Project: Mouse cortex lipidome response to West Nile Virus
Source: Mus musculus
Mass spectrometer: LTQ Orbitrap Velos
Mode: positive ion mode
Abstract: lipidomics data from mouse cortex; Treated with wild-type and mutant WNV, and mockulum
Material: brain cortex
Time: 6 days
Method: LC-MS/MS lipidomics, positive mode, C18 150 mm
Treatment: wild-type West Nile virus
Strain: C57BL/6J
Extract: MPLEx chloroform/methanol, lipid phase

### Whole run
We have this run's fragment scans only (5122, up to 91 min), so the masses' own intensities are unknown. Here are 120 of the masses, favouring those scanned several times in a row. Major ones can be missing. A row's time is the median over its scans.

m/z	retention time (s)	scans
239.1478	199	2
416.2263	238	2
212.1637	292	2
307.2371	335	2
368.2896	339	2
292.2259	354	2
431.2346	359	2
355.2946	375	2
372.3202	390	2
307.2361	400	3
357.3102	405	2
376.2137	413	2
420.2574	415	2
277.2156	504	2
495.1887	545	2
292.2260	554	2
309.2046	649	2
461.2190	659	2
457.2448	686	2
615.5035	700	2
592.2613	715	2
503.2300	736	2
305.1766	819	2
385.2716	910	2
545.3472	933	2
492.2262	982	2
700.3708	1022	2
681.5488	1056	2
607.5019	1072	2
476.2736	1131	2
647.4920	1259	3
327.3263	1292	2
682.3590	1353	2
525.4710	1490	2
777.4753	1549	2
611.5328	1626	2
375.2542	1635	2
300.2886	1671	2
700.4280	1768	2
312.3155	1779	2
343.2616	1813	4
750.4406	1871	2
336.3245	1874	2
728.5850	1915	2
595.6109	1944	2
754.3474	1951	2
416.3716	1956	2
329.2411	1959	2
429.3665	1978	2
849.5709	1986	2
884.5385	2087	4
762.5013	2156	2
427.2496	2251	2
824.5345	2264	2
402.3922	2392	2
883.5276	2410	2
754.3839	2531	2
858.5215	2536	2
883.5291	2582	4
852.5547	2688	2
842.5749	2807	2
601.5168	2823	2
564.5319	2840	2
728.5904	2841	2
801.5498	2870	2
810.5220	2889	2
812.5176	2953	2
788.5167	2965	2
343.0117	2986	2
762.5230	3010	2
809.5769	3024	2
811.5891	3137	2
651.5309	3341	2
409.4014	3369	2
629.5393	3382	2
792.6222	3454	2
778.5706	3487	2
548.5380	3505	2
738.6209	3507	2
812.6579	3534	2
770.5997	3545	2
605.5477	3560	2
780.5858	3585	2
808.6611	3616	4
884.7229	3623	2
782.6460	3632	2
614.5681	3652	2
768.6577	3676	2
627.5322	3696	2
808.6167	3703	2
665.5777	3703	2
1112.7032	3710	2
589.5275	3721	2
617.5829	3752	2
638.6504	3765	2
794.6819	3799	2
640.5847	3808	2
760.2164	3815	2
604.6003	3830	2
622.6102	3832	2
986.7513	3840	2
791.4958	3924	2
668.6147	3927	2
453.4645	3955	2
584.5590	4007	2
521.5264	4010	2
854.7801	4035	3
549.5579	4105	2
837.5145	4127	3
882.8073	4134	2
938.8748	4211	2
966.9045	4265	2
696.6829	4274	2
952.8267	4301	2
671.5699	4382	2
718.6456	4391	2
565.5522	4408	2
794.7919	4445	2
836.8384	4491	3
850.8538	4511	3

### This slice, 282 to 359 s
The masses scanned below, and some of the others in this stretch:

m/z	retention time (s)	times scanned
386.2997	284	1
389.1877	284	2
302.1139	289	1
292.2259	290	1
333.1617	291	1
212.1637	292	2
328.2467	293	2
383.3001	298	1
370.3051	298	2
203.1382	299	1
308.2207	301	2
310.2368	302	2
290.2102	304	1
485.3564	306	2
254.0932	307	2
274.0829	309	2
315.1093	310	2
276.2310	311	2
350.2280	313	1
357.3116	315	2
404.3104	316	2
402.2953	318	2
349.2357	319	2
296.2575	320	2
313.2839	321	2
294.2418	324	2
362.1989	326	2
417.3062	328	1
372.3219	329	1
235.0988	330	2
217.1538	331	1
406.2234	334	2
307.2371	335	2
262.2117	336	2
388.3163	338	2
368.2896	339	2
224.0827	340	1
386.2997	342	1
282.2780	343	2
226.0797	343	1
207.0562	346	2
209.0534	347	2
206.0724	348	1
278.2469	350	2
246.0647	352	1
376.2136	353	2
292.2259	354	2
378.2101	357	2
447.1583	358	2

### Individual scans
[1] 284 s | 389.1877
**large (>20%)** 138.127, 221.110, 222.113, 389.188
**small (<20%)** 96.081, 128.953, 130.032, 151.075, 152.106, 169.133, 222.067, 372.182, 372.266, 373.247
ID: By mass alone: 169.133 C9H17N2O+, 138.127 C9H16N+.

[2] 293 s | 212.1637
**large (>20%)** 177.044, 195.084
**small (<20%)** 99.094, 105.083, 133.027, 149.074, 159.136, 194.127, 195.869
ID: Tentative composition C12H22NO2+. Some main peaks are unassigned, so the spectrum may be mixed.

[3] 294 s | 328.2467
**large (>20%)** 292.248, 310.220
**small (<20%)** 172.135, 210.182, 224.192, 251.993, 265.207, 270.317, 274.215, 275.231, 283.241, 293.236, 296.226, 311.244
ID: Tentative composition C18H34NO4+. Some main peaks are unassigned, so the spectrum may be mixed.

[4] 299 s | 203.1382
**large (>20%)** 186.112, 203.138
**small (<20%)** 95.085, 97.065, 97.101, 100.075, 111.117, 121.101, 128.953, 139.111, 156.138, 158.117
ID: Tentative composition C9H19N2O3+. Estimated probability 0.83.
Annotated peaks: 111.117 = C8H15+ loss of CH4N2O3; 186.112 = C9H16NO3+ loss of NH3; 203.138 = C9H19N2O3+ precursor

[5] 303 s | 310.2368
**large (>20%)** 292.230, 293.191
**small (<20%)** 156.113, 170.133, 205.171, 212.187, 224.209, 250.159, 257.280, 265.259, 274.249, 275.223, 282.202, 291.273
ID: Tentative composition C18H32NO3+. This scan alone may not settle the call.

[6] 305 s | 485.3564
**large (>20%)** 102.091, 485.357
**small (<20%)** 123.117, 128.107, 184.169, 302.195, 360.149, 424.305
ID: [M+H]+ of C26H48N2O6, probably CC1(C)CC(OC(=O)CCC(=O)OC2CC(C)(C)N(CCO)C(C)(C)C2)CC(C)(C)N1CCO. Estimated probability 0.71. Likely class: Piperidines.
Annotated peaks: 102.091 = C5H12NO+; 123.117 = C9H15+; 128.107 = C7H14NO+; 184.169 = C11H22NO+ from *C1CC(C)(C)N(CCO)C(C)(C)C1; 302.195 = C15H28NO5+ from *OC(=O)CCC(=O)OC1CC(C)(C)N(CCO)C(C)(C)C1; 485.357 = C26H49N2O6+ precursor
Ranked candidates for C26H48N2O6 [M+H]+: CC1(C)CC(OC(=O)CCC(=O)OC2CC(C)(C)N(CCO)C(C)(C)C2)CC(C)(C)N1CCO (0.71); CCON1C(C)(C)CC(OC(=O)CCC(=O)OC2CC(C)(C)N(OCC)C(C)(C)C2)CC1(C)C (0.04); something else (0.25)

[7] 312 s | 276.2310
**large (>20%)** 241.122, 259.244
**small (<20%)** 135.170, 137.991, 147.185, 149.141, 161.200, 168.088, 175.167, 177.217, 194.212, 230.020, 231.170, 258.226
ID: Composition C18H30NO+; not identified further. This scan alone may not settle the call. Some main peaks are unassigned, so the spectrum may be mixed.

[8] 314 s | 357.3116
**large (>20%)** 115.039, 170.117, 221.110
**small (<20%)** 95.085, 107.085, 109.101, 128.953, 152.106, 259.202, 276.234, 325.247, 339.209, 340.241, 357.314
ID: By mass alone: 115.039 C5H7O3+, 109.101 C8H13+, 107.085 C8H11+, 95.085 C7H11+.

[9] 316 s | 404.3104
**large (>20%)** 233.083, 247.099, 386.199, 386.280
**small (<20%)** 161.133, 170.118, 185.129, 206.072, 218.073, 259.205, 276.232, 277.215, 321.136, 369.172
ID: By mass alone: 161.133 C12H17+.

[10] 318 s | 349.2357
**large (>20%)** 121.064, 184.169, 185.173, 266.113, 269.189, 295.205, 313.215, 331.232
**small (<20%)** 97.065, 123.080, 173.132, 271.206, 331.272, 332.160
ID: Neutral losses: 2 H2O to 313.215, 3 H2O to 295.205. By mass alone: 173.132 C13H17+, 123.080 C8H11O+, 121.064 C8H9O+, 97.065 C6H9O+.

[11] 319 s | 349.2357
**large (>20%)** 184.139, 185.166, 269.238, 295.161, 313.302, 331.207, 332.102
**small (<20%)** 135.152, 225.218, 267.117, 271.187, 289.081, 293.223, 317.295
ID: Composition C21H33O4+; not identified further. This scan alone may not settle the call. Some main peaks are unassigned, so the spectrum may be mixed.

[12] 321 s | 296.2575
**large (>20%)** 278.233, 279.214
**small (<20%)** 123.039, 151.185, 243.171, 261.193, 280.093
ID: Composition C18H34NO2+; not identified further. This scan alone may not settle the call. Some main peaks are unassigned, so the spectrum may be mixed.

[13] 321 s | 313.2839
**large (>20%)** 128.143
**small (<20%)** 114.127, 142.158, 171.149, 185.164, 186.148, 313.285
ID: Composition C18H37N2O2+; not identified further. Estimated probability 0.99.
Annotated peaks: 128.143 = C8H18N+ loss of C10H19NO2; 186.148 = C10H20NO2+ loss of C8H17N; 313.285 = C18H37N2O2+ precursor

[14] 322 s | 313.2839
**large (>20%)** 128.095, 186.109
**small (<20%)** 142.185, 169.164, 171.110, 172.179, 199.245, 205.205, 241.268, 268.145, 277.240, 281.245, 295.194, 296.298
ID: Composition C18H37N2O2+; not identified further. This scan alone may not settle the call. Some main peaks are unassigned, so the spectrum may be mixed.

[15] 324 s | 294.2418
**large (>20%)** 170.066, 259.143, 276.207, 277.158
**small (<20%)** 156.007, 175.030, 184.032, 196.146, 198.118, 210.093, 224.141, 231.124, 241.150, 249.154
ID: Tentative composition C18H32NO2+. Some main peaks are unassigned, so the spectrum may be mixed.

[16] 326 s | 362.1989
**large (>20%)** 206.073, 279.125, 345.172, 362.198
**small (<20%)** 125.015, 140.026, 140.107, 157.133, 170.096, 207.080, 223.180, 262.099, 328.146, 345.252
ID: Neutral losses: NH3 to 345.172. By mass alone: 170.096 C12H12N+, 157.133 C8H17N2O+. Formula candidates: C20H29ClN3O+ 0.29.

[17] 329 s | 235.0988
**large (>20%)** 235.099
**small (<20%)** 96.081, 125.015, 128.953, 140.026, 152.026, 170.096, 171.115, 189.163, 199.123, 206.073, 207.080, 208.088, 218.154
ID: By mass alone: 170.096 C12H12N+, 96.081 C6H10N+.

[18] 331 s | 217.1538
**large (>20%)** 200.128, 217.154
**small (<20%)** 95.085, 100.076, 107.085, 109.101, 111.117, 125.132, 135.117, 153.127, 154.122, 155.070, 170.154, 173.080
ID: Tentative composition C10H21N2O3+. This scan alone may not settle the call. Estimated probability 0.73.
Annotated peaks: 200.128 = C10H18NO3+ loss of NH3; 217.154 = C10H21N2O3+ precursor

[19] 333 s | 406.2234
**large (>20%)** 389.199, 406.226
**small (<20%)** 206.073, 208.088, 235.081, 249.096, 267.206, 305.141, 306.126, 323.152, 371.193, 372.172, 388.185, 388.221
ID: Likely formula C22H32ClN3O2 ([M+H]+, ion C22H33ClN3O2+). Estimated probability 0.81.
Annotated peaks: 206.073 = C12H13ClN+; 208.088 = C12H15ClN+ loss of C10H18N2O2; 267.206 = C15H27N2O2+ loss of C7H6ClN; 305.141 = C17H22ClN2O+ loss of C5H11NO; 306.126 = C17H21ClNO2+ loss of C5H12N2; 323.152 = C17H24ClN2O2+ loss of C5H9N; 389.199 = C22H30ClN2O2+ loss of NH3; 406.226 = C22H33ClN3O2+ precursor

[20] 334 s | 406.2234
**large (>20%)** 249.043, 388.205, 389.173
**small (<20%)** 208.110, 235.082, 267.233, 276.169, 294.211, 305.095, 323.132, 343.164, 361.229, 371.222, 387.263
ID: Composition C22H33ClN3O2+; not identified further. This scan alone may not settle the call. Some main peaks are unassigned, so the spectrum may be mixed.

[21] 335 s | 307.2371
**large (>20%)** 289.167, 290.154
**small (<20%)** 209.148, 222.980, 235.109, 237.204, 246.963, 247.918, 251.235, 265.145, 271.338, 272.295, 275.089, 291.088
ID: Composition C18H31N2O2+; not identified further. This scan alone may not settle the call. Some main peaks are unassigned, so the spectrum may be mixed.

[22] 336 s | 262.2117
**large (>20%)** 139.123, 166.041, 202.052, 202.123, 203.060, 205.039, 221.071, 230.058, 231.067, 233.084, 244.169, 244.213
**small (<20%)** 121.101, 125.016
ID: Unknown.

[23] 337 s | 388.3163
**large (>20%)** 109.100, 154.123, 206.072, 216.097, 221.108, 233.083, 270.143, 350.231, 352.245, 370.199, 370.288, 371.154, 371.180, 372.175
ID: By mass alone: 154.123 C9H16NO+, 109.100 C8H13+.

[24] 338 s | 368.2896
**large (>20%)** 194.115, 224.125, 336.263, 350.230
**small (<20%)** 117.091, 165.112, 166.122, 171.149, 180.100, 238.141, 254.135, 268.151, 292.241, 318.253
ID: Neutral losses: CH4O to 336.263. By mass alone: 117.091 C6H13O2+.

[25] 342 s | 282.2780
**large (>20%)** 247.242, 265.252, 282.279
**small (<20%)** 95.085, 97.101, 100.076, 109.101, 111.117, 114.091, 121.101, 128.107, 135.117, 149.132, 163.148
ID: A weak lead: FA 18:1 amide, C18H35NO, [M+H]+. Estimated probability 0.50.
Annotated peaks: 95.085 = C7H11+ loss of C11H25NO; 97.101 = C7H13+ loss of C11H23NO; 100.076 = C5H10NO+ loss of C13H26; 109.101 = C8H13+ loss of C10H23NO; 111.117 = C8H15+ loss of C10H21NO; 114.091 = C6H12NO+ loss of C12H24; 121.101 = C9H13+; 128.107 = C7H14NO+ loss of C11H22; 135.117 = C10H15+; 149.132 = C11H17+; 247.242 = C18H31+ loss of H2O + NH3; 265.252 = C18H33O+ loss of NH3; 282.279 = C18H36NO+ precursor

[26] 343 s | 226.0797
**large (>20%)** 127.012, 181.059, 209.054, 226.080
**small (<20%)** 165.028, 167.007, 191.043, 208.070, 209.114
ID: Tentative composition C12H15ClNO+. The selected precursor is its M+2 isotope peak.

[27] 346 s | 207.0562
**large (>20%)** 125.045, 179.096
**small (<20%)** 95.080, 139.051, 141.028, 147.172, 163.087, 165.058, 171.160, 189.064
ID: Composition C12H12ClO+; not identified further. This scan alone may not settle the call. Some main peaks are unassigned, so the spectrum may be mixed.

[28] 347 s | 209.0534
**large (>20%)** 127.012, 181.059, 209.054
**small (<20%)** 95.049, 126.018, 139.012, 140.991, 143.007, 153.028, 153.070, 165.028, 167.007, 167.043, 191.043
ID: Tentative composition C12H12ClO+. The selected precursor is its M+2 isotope peak.

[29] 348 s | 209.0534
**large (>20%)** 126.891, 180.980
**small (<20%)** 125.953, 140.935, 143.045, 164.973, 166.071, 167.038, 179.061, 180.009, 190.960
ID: Tentative composition C12H12ClO+. The selected precursor is its M+2 isotope peak.

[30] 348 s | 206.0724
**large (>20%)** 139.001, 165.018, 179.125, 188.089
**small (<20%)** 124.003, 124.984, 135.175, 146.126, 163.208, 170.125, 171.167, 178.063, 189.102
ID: Tentative composition C12H13ClN+. This scan alone may not settle the call. Some main peaks are unassigned, so the spectrum may be mixed.

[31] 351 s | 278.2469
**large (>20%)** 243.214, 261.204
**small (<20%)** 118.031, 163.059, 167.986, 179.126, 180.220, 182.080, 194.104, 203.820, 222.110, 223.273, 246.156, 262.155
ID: Composition C18H32NO+; not identified further. This scan alone may not settle the call. Some main peaks are unassigned, so the spectrum may be mixed.

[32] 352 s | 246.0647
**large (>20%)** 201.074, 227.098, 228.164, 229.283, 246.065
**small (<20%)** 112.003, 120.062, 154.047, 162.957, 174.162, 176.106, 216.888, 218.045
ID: Composition C12H14ClNNaO+; not identified further. Another ion of the same compound would help confirm this.

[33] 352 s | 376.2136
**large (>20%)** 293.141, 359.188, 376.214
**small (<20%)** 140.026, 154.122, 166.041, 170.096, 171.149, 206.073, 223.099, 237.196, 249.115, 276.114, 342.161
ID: Likely formula C21H30ClN3O ([M+H]+, ion C21H31ClN3O+). Estimated probability 0.78.
Annotated peaks: 170.096 = C12H12N+; 171.149 = C9H19N2O+; 206.073 = C12H13ClN+ loss of C9H18N2O; 237.196 = C14H25N2O+ loss of C7H6ClN; 249.115 = C14H18ClN2+ loss of C7H13NO; 293.141 = C16H22ClN2O+ loss of C5H9N; 359.188 = C21H28ClN2O+ loss of NH3; 376.214 = C21H31ClN3O+ precursor

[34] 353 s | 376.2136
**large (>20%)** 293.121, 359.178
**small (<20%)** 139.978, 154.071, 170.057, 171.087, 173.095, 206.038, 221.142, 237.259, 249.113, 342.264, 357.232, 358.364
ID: Tentative composition C21H31ClN3O+. This scan alone may not settle the call.

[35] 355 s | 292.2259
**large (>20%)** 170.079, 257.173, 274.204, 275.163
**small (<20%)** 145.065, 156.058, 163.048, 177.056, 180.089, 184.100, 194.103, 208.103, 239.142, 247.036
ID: Tentative composition C18H30NO2+. Some main peaks are unassigned, so the spectrum may be mixed.

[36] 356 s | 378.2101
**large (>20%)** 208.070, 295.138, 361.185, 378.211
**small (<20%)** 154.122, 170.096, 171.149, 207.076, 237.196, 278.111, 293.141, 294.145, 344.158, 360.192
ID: Neutral losses: NH3 to 361.185. By mass alone: 171.149 C9H19N2O+, 170.096 C12H12N+. Formula candidates: C16H29N5NaO4+ 0.11.

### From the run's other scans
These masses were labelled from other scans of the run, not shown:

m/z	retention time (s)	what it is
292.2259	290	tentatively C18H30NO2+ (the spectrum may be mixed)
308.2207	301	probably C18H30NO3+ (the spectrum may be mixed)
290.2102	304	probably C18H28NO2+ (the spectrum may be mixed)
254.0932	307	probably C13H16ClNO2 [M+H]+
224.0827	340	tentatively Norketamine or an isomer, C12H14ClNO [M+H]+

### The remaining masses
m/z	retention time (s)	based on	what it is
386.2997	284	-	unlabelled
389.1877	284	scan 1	unlabelled
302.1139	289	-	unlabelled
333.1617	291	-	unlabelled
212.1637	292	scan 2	tentatively C12H22NO2+ (the spectrum may be mixed)
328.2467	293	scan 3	tentatively C18H34NO4+ (the spectrum may be mixed)
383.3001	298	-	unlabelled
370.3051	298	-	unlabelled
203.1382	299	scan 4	tentatively C9H19N2O3+
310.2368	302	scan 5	tentatively C18H32NO3+
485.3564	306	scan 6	likely CC1(C)CC(OC(=O)CCC(=O)OC2CC(C)(C)N(CCO)C(C)(C)C2)CC(C)(C)N1CCO, C26H48N2O6 [M+H]+, usually a lab contaminant
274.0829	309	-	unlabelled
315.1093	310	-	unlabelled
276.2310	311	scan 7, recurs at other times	probably C18H30NO+ (the spectrum may be mixed) (perhaps background, or a peak's tail)
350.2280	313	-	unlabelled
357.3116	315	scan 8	unlabelled
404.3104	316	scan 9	unlabelled
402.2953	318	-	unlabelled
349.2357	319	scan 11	probably C21H33O4+ (the spectrum may be mixed)
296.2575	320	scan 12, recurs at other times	probably C18H34NO2+ (the spectrum may be mixed) (perhaps background, or a peak's tail)
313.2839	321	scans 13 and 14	C18H37N2O2+
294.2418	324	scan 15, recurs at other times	tentatively C18H32NO2+ (the spectrum may be mixed) (perhaps background, or a peak's tail)
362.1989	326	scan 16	unlabelled
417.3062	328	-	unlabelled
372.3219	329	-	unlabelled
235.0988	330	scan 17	unlabelled
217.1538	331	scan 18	tentatively C10H21N2O3+
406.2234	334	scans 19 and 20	probably C22H32ClN3O2 [M+H]+
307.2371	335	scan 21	probably C18H31N2O2+ (the spectrum may be mixed)
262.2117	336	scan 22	unlabelled
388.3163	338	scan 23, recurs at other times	unlabelled (perhaps background, or a peak's tail)
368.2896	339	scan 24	unlabelled
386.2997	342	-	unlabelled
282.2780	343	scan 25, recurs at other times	tentatively FA 18:1 amide, C18H35NO [M+H]+, usually a lab contaminant (perhaps background, or a peak's tail)
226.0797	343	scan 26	perhaps an isotope peak of C12H15ClNO+
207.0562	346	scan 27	probably C12H12ClO+ (the spectrum may be mixed)
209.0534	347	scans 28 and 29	perhaps an isotope peak of C12H12ClO+
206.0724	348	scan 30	tentatively C12H13ClN+ (the spectrum may be mixed)
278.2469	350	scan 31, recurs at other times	probably C18H32NO+ (the spectrum may be mixed) (perhaps background, or a peak's tail)
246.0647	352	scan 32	probably C12H14ClNNaO+
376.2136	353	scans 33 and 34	probably C21H30ClN3O [M+H]+
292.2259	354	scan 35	tentatively C18H30NO2+ (the spectrum may be mixed)
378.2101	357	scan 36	unlabelled
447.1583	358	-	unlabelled